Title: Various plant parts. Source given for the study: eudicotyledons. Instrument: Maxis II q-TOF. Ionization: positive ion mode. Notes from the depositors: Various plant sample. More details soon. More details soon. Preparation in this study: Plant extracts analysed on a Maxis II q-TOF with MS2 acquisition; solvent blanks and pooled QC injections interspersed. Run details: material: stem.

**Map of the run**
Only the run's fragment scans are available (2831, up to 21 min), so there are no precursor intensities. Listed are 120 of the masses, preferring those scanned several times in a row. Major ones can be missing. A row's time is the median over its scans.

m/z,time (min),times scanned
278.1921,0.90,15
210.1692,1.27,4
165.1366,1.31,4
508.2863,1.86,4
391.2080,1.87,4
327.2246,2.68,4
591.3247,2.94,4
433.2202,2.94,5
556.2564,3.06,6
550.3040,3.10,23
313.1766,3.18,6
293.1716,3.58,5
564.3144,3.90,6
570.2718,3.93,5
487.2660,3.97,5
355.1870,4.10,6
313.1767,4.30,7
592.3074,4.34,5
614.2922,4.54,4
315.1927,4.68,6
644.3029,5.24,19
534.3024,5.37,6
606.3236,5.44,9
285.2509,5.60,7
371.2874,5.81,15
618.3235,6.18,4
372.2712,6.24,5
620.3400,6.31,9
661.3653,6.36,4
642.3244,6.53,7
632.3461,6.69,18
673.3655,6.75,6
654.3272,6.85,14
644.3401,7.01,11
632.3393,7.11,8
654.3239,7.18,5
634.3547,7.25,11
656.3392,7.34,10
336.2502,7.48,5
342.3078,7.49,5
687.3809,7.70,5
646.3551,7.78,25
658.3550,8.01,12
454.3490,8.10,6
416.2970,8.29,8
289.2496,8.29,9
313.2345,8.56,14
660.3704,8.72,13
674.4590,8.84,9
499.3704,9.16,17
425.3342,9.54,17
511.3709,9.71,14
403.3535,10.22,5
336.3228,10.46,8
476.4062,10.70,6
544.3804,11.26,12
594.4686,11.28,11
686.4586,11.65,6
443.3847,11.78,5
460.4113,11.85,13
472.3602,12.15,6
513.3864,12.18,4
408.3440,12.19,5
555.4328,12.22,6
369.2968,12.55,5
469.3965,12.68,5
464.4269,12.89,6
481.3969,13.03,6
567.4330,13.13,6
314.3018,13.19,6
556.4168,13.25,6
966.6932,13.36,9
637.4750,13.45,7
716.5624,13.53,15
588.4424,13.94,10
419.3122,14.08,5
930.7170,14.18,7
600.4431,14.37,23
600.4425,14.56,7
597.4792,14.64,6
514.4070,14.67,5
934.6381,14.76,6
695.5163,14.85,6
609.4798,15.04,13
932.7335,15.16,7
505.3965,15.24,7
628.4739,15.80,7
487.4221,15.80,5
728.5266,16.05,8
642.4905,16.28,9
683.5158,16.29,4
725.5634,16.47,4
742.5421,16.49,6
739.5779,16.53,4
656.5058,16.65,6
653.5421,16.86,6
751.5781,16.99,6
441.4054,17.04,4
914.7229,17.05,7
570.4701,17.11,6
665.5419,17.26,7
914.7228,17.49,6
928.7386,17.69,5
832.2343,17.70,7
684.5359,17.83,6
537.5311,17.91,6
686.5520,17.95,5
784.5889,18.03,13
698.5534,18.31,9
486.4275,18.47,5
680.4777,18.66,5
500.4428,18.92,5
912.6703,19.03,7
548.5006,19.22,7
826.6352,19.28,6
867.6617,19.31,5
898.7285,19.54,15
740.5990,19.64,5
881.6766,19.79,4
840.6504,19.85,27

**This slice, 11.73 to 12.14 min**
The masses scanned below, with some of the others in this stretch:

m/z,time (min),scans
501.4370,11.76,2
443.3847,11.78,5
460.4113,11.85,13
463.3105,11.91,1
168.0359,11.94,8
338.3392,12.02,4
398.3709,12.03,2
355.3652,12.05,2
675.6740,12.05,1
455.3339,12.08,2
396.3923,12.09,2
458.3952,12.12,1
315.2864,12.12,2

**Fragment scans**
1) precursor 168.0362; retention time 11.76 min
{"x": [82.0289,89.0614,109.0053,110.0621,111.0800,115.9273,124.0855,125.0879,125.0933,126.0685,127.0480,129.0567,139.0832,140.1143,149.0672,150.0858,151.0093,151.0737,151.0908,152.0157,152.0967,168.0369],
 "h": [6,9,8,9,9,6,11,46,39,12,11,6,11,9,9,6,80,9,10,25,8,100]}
Mass differences fit NH3 to 151.0093. No confident formula. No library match.

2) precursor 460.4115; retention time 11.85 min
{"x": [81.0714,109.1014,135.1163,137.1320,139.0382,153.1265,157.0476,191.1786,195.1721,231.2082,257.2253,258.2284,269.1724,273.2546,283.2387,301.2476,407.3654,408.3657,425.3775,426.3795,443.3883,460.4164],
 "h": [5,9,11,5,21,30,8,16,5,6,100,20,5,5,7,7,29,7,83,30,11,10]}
C30H54NO2+; most likely C30H50O2 as [M+NH4]+. No structure assigned. A better scan would help confirm this.
Annotated peaks: 460.4164: precursor; 443.3883: C30H51O2+ loss of NH3; 425.3775: C30H49O+ loss of H2O + NH3; 408.3657: C29H46N+; 407.3654: C30H47+ loss of 2 H2O + NH3; 273.2546: C20H33+ loss of C10H21NO2; 257.2253: C19H29+; 231.2082: C17H27+; 195.1721: C13H23O+; 191.1786: C14H23+; 153.1265: C10H17O+; 137.1320: C10H17+; 135.1163: C10H15+; 109.1014: C8H13+; 81.0714: C6H9+

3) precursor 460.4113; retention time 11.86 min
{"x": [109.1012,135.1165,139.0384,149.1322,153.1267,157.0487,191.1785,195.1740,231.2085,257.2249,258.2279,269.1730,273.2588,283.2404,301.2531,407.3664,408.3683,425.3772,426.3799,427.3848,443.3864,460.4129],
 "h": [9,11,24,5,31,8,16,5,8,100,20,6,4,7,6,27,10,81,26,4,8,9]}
C30H54NO2+; most likely C30H50O2 as [M+NH4]+. No structure assigned. A better scan would help confirm this.
Annotated peaks: 460.4129: precursor; 443.3864: C30H51O2+ loss of NH3; 425.3772: C30H49O+ loss of H2O + NH3; 407.3664: C30H47+ loss of 2 H2O + NH3; 301.2531: C21H33O+ loss of C9H21NO; 273.2588: C20H33+ loss of C10H21NO2; 257.2249: C19H29+; 231.2085: C17H27+; 195.1740: C13H23O+; 191.1785: C14H23+; 153.1267: C10H17O+; 149.1322: C11H17+; 135.1165: C10H15+; 109.1012: C8H13+

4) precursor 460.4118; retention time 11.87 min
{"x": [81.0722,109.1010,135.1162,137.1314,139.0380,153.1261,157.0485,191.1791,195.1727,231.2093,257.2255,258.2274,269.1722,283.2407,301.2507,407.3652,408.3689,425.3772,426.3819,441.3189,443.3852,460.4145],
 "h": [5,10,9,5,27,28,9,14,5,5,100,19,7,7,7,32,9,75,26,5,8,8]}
C30H54NO2+; most likely C30H50O2 as [M+NH4]+. No structure assigned. A better scan would help confirm this.
Annotated peaks: 460.4145: precursor; 443.3852: C30H51O2+ loss of NH3; 425.3772: C30H49O+ loss of H2O + NH3; 407.3652: C30H47+ loss of 2 H2O + NH3; 301.2507: C21H33O+ loss of C9H21NO; 257.2255: C19H29+; 231.2093: C17H27+; 195.1727: C13H23O+; 191.1791: C14H23+; 153.1261: C10H17O+; 137.1314: C10H17+; 135.1162: C10H15+; 109.1010: C8H13+

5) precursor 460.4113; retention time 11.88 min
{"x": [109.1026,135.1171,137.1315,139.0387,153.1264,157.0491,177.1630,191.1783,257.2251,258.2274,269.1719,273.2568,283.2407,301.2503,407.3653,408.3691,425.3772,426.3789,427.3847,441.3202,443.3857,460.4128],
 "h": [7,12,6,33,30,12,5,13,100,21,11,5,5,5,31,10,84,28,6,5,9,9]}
C30H54NO2+; most likely C30H50O2 as [M+NH4]+. No structure assigned. A better scan would help confirm this.
Annotated peaks: 460.4128: precursor; 443.3857: C30H51O2+ loss of NH3; 425.3772: C30H49O+ loss of H2O + NH3; 407.3653: C30H47+ loss of 2 H2O + NH3; 301.2503: C21H33O+ loss of C9H21NO; 273.2568: C20H33+ loss of C10H21NO2; 257.2251: C19H29+; 191.1783: C14H23+; 177.1630: C13H21+; 153.1264: C10H17O+; 137.1315: C10H17+; 135.1171: C10H15+; 109.1026: C8H13+

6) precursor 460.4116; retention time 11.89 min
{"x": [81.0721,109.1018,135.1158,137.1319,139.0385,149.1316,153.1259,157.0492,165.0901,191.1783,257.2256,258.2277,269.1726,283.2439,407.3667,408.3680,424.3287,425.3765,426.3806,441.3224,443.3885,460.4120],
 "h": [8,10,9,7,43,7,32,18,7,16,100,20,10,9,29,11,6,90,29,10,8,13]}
C30H54NO2+; most likely C30H50O2 as [M+NH4]+. No structure assigned. A better scan would help confirm this.
Annotated peaks: 460.4120: precursor; 443.3885: C30H51O2+ loss of NH3; 425.3765: C30H49O+ loss of H2O + NH3; 407.3667: C30H47+ loss of 2 H2O + NH3; 257.2256: C19H29+; 191.1783: C14H23+; 165.0901: C10H13O2+; 153.1259: C10H17O+; 149.1316: C11H17+; 137.1319: C10H17+; 135.1158: C10H15+; 109.1018: C8H13+

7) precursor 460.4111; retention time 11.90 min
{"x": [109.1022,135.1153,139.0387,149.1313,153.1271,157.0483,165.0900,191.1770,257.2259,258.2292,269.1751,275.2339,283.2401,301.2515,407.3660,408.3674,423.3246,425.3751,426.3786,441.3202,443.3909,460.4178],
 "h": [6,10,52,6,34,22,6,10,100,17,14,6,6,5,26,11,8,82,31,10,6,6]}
C30H54NO2+; most likely C30H50O2 as [M+NH4]+. No structure assigned. A better scan would help confirm this.
Annotated peaks: 460.4178: precursor; 443.3909: C30H51O2+ loss of NH3; 425.3751: C30H49O+ loss of H2O + NH3; 407.3660: C30H47+ loss of 2 H2O + NH3; 301.2515: C21H33O+ loss of C9H21NO; 275.2339: C19H31O+ loss of C11H23NO; 257.2259: C19H29+; 191.1770: C14H23+; 165.0900: C10H13O2+; 153.1271: C10H17O+; 149.1313: C11H17+; 135.1153: C10H15+; 109.1022: C8H13+

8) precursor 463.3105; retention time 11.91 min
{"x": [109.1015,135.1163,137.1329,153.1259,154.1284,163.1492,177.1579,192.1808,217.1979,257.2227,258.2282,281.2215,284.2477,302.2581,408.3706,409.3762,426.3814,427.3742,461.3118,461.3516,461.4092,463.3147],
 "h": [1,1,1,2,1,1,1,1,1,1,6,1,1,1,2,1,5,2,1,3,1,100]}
Low-mass fragments fit 163.1492 C12H19+, 137.1329 C10H17+, 109.1015 C8H13+. No confident formula. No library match.

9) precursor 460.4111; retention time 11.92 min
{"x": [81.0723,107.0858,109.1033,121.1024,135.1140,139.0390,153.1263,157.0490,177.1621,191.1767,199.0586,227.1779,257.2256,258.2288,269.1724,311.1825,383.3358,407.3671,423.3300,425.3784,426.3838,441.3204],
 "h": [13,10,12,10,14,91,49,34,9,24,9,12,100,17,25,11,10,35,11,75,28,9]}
C30H54NO2+; most likely C30H50O2 as [M+NH4]+. No structure assigned. A better scan would help confirm this.
Annotated peaks: 425.3784: C30H49O+ loss of H2O + NH3; 407.3671: C30H47+ loss of 2 H2O + NH3; 257.2256: C19H29+; 227.1779: C17H23+; 177.1621: C13H21+; 153.1263: C10H17O+; 121.1024: C9H13+; 107.0858: C8H11+

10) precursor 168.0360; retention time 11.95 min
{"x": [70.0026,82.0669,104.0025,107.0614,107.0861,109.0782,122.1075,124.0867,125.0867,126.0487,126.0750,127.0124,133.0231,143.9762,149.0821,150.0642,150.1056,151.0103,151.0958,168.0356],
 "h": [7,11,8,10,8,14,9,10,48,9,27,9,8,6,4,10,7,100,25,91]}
Mass differences fit NH3 to 151.0103. No confident formula. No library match.

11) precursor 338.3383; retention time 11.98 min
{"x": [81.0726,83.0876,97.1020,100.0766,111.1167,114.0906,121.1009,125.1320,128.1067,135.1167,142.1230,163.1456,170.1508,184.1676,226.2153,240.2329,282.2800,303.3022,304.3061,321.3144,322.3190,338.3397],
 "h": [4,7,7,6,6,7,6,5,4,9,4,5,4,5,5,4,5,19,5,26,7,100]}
C22H44NO+; most likely C22H43NO as [M+H]+. No structure assigned. Likely class: Fatty Acyls.
Annotated peaks: 338.3397: precursor; 321.3144: C22H41O+ loss of NH3; 303.3022: C22H39+ loss of H2O + NH3; 282.2800: C18H36NO+ loss of C4H8; 240.2329: C15H30NO+ loss of C7H14; 226.2153: C14H28NO+ loss of C8H16; 184.1676: C11H22NO+ loss of C11H22; 142.1230: C8H16NO+ loss of C14H28; 135.1167: C10H15+; 128.1067: C7H14NO+; 125.1320: C9H17+; 121.1009: C9H13+; 114.0906: C6H12NO+; 111.1167: C8H15+; 100.0766: C5H10NO+; 97.1020: C7H13+

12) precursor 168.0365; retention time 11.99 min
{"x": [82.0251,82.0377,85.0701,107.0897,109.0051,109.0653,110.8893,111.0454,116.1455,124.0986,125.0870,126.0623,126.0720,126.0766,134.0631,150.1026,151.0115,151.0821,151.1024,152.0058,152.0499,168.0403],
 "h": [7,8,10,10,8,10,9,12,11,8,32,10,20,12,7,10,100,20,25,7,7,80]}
No confident formula. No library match.

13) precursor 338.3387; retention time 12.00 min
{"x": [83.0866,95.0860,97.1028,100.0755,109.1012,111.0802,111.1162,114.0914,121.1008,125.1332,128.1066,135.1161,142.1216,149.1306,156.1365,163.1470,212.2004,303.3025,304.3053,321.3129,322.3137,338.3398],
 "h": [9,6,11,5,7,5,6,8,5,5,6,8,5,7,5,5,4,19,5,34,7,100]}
Ion formula C22H44NO+; adduct and structure open.
Annotated peaks: 338.3398: precursor; 321.3129: C22H41O+ loss of NH3; 303.3025: C22H39+ loss of H2O + NH3; 212.2004: C13H26NO+ loss of C9H18; 163.1470: C12H19+; 156.1365: C9H18NO+ loss of C13H26; 149.1306: C11H17+; 142.1216: C8H16NO+ loss of C14H28; 135.1161: C10H15+; 128.1066: C7H14NO+; 125.1332: C9H17+; 121.1008: C9H13+; 114.0914: C6H12NO+; 111.1162: C8H15+; 111.0802: C7H11O+; 109.1012: C8H13+; 100.0755: C5H10NO+; 97.1028: C7H13+; 95.0860: C7H11+; 83.0866: C6H11+

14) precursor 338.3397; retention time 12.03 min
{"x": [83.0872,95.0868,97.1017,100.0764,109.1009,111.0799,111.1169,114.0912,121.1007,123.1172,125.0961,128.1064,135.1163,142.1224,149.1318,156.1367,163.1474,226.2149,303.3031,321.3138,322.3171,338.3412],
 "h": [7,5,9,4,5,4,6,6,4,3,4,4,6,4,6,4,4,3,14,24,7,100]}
Ion formula C22H44NO+; adduct and structure open. Likely class: Fatty Acyls.
Annotated peaks: 338.3412: precursor; 321.3138: C22H41O+ loss of NH3; 303.3031: C22H39+ loss of H2O + NH3; 226.2149: C14H28NO+ loss of C8H16; 163.1474: C12H19+; 156.1367: C9H18NO+ loss of C13H26; 149.1318: C11H17+; 142.1224: C8H16NO+ loss of C14H28; 135.1163: C10H15+; 128.1064: C7H14NO+; 125.0961: C8H13O+; 123.1172: C9H15+; 121.1007: C9H13+; 114.0912: C6H12NO+; 111.1169: C8H15+; 111.0799: C7H11O+; 109.1009: C8H13+; 100.0764: C5H10NO+; 97.1017: C7H13+; 95.0868: C7H11+; 83.0872: C6H11+

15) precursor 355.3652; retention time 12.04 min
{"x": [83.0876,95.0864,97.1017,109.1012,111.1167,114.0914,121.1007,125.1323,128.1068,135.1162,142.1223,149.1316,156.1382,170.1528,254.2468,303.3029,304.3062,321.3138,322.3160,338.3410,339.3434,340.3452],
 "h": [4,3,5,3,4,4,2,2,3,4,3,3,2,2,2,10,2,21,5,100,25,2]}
Appears at about the same time as scan 11, and together they fit one molecule, C22H43NO, as [M+H]+ there and [M+NH4]+ here. Going by this scan only: Mass differences fit NH3 to 338.3410. Formula candidates: C22H47N2O+, score 0.51. If right, neutral C22H46N2O, [M+H]+. Assuming C22H47N2O+: assigned product ions: 338.3410 C22H44NO+, 111.1167 C8H15+, 97.1017 C7H13+. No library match.

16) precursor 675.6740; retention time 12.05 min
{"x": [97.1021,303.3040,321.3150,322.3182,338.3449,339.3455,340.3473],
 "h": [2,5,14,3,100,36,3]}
Elutes with scan 11, and the two masses fit one molecule, C22H43NO, as [M+H]+ there and [2M+H]+ here. So this ion is probably C44H87N2O2+.
Annotated peaks: 338.3449: C22H44NO+; 321.3150: C22H41O+; 303.3040: C22H39+

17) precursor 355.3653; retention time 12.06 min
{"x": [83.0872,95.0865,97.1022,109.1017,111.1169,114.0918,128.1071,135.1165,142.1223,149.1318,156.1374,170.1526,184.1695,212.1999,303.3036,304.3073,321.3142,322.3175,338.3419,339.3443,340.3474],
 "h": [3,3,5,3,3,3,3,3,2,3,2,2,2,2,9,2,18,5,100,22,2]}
Elutes with scan 11, and together they fit one molecule, C22H43NO, as [M+H]+ there and [M+NH4]+ here. That would make the ion C22H47N2O+.
Annotated peaks: 338.3419: C22H44NO+ loss of NH3; 97.1022: C7H13+

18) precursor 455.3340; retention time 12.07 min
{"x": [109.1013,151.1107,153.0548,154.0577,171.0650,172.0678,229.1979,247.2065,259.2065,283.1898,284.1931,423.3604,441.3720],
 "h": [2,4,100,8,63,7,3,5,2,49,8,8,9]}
Ion formula probably C26H47O6+. Another ion of the same compound would help confirm this.
Annotated peaks: 283.1898: C16H27O4+ loss of C10H20O2; 247.2065: C17H27O+; 171.0650: C8H11O4+; 153.0548: C8H9O3+

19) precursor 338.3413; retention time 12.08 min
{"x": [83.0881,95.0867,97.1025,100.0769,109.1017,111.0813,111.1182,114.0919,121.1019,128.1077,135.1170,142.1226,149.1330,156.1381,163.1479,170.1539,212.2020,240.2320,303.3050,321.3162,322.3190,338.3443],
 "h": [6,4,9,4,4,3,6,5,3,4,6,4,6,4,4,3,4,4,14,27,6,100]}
Ion formula C22H44NO+; adduct and structure open. Likely class: Fatty Acyls.
Annotated peaks: 338.3443: precursor; 321.3162: C22H41O+ loss of NH3; 303.3050: C22H39+ loss of H2O + NH3; 240.2320: C15H30NO+ loss of C7H14; 212.2020: C13H26NO+ loss of C9H18; 170.1539: C10H20NO+ loss of C12H24; 163.1479: C12H19+; 156.1381: C9H18NO+ loss of C13H26; 149.1330: C11H17+; 142.1226: C8H16NO+ loss of C14H28; 135.1170: C10H15+; 128.1077: C7H14NO+; 121.1019: C9H13+; 114.0919: C6H12NO+; 111.1182: C8H15+; 111.0813: C7H11O+; 109.1017: C8H13+; 100.0769: C5H10NO+; 97.1025: C7H13+; 95.0867: C7H11+

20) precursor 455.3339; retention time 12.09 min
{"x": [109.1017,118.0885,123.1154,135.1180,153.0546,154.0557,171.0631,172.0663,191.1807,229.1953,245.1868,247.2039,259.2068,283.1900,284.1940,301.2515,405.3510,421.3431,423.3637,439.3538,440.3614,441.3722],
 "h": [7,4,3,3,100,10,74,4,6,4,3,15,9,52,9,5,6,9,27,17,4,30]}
Ion formula probably C26H47O6+. Another ion of the same compound would help confirm this.
Annotated peaks: 283.1900: C16H27O4+ loss of C10H20O2; 247.2039: C17H27O+; 229.1953: C17H25+; 191.1807: C14H23+; 171.0631: C8H11O4+; 153.0546: C8H9O3+; 109.1017: C8H13+

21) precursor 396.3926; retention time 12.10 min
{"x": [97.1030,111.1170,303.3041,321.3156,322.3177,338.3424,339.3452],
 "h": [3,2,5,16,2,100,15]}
Formula candidates: C24H50N3O+, score 0.14. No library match.

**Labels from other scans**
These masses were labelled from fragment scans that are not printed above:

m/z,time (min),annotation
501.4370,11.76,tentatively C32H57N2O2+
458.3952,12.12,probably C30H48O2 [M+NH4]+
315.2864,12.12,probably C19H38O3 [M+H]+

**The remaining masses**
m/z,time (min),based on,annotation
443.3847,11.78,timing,probably [M+H]+ of the molecule that gives 460.4113 (C30H50O2)
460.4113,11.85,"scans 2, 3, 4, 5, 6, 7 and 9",probably C30H50O2 [M+NH4]+
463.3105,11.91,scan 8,no label
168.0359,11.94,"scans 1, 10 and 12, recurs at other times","no label (perhaps background, or a peak's tail)"
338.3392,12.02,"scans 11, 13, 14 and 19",probably C22H43NO [M+H]+
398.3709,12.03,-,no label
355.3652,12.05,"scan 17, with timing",probably [M+NH4]+ of the molecule that gives 338.3392 (C22H43NO)
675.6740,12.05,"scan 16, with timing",probably [2M+H]+ of the molecule that gives 338.3392 (C22H43NO)
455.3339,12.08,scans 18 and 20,tentatively C26H47O6+
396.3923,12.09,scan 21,no label

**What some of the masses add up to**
- At 11.85 min, 2 masses probably come from one molecule, C30H50O2: 460.4113 [M+NH4]+ and 443.3847 [M+H]+.
- At 12.02 min, 3 masses probably come from one molecule, C22H43NO: 338.3392 [M+H]+, 355.3652 [M+NH4]+ and 675.6740 [2M+H]+.